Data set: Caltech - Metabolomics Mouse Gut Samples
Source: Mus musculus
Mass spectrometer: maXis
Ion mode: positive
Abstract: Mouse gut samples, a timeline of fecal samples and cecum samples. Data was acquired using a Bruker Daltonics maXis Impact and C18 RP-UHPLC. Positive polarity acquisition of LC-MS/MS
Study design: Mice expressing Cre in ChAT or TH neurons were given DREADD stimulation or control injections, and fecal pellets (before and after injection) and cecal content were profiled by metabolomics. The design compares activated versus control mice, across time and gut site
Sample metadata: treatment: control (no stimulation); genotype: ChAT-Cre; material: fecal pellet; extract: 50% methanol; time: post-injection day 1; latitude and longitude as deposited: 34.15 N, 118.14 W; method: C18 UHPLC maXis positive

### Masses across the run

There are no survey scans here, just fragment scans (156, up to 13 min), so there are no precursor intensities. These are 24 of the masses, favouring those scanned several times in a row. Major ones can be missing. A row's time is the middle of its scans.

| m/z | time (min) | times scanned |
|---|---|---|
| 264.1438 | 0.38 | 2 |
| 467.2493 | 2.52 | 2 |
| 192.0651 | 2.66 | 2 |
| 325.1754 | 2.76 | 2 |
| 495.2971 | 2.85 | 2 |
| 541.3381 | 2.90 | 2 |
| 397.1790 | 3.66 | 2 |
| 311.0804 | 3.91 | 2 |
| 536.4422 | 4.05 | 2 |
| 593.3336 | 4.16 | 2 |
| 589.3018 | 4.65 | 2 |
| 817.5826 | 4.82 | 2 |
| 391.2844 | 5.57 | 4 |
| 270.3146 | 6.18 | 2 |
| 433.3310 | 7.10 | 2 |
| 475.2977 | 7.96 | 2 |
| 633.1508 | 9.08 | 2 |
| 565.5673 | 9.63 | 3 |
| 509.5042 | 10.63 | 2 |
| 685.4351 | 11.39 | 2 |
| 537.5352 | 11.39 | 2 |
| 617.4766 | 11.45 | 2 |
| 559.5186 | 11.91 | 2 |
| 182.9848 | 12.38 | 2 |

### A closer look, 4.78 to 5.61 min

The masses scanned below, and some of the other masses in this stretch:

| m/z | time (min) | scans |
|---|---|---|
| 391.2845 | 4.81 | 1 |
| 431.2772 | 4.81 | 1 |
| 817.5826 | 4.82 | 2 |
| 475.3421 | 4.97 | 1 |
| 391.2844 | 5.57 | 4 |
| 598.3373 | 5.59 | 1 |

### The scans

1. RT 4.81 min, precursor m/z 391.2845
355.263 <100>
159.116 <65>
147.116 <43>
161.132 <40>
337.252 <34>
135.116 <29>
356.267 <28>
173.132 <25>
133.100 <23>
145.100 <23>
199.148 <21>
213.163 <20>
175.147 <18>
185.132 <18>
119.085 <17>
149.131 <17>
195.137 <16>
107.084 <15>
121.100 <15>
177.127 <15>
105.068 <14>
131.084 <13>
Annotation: Ion C24H39O4+, likely [M+H]+ of C24H38O4; structure open. Likely class: Steroids and steroid derivatives.
Ranked candidates:
- CC(CCC(=O)O)C1CCC2C3CC(=O)C4CC(O)CCC4(C)C3CCC12C as [M+H]+ 16%
- 3beta,7beta-Dihydroxychol-5-en-24-oic Acid, CC(CCC(=O)O)C1CCC2C3C(O)C=C4CC(O)CCC4(C)C3CCC12C as [M+H]+ 6%
- Muricholic acid, CC(CCC(=O)O)C1CCC2C3C(O)C(O)C4CC(O)CCC4(C)C3CCC12C as [M+H-H2O]+ 4%
- 12alpha-hydroxy-3-oxo-5beta-cholan-24-oate, CC(CCC(=O)O)C1CCC2C3CCC4CC(=O)CCC4(C)C3CC(O)C12C as [M+H]+ 4%
- none of these 70%
Peak assignments:
- 355.263 C24H35O2+
- 337.252 C24H33O+
- 213.163 C16H21+
- 199.148 C15H19+
- 195.137 C12H19O2+
- 185.132 C14H17+
- 177.127 C12H17O+
- 175.147 C13H19+
- 173.132 C13H17+
- 161.132 C12H17+
- 159.116 C12H15+
- 149.131 C11H17+
- 147.116 C11H15+
- 145.100 C11H13+
- 135.116 C10H15+
- 133.100 C10H13+
- 131.084 C10H11+
- 121.100 C9H13+
- 119.085 C9H11+
- 107.084 C8H11+
- 105.068 C8H9+

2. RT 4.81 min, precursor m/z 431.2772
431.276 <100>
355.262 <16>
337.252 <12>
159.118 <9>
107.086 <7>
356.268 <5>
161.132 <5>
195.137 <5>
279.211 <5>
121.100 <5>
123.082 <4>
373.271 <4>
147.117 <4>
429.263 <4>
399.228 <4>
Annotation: The ion is C24H40NaO5+.
Peak assignments:
- 431.276 precursor
- 355.262 C24H35O2+
- 337.252 C24H33O+
- 195.137 C12H19O2+
- 161.132 C12H17+
- 121.100 C9H13+

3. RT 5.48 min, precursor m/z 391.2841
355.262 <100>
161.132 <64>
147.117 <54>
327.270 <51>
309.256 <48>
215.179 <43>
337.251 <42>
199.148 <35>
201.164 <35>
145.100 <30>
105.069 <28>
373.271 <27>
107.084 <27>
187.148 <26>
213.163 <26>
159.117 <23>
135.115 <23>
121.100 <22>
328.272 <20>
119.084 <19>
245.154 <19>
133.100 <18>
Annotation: [M+H]+, C24H38O4, CC(CCC(=O)O)C1CCC2C3CCC4CC(O)CCC4(C)C3CC(=O)C12C, 12-Ketolithocholic acid [level 2].
Peak assignments:
- 373.271 C24H37O3+
- 355.262 C24H35O2+
- 337.251 C24H33O+
- 309.256 C23H33+
- 213.163 C16H21+
- 199.148 C15H19+
- 187.148 C14H19+
- 161.132 C12H17+
- 159.117 C12H15+
- 145.100 C11H13+
- 133.100 C10H13+
- 121.100 C9H13+
- 119.084 C9H11+
- 105.069 C8H9+

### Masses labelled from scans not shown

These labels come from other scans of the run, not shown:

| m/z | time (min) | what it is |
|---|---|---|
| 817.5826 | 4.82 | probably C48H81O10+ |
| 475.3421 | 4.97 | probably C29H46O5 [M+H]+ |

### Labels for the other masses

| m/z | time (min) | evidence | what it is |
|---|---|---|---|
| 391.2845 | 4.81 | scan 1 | probably C24H38O4 [M+H]+ |
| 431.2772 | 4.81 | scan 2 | C24H40NaO5+ |
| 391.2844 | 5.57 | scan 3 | putatively 12-Ketolithocholic acid, C24H38O4 [M+H]+ |
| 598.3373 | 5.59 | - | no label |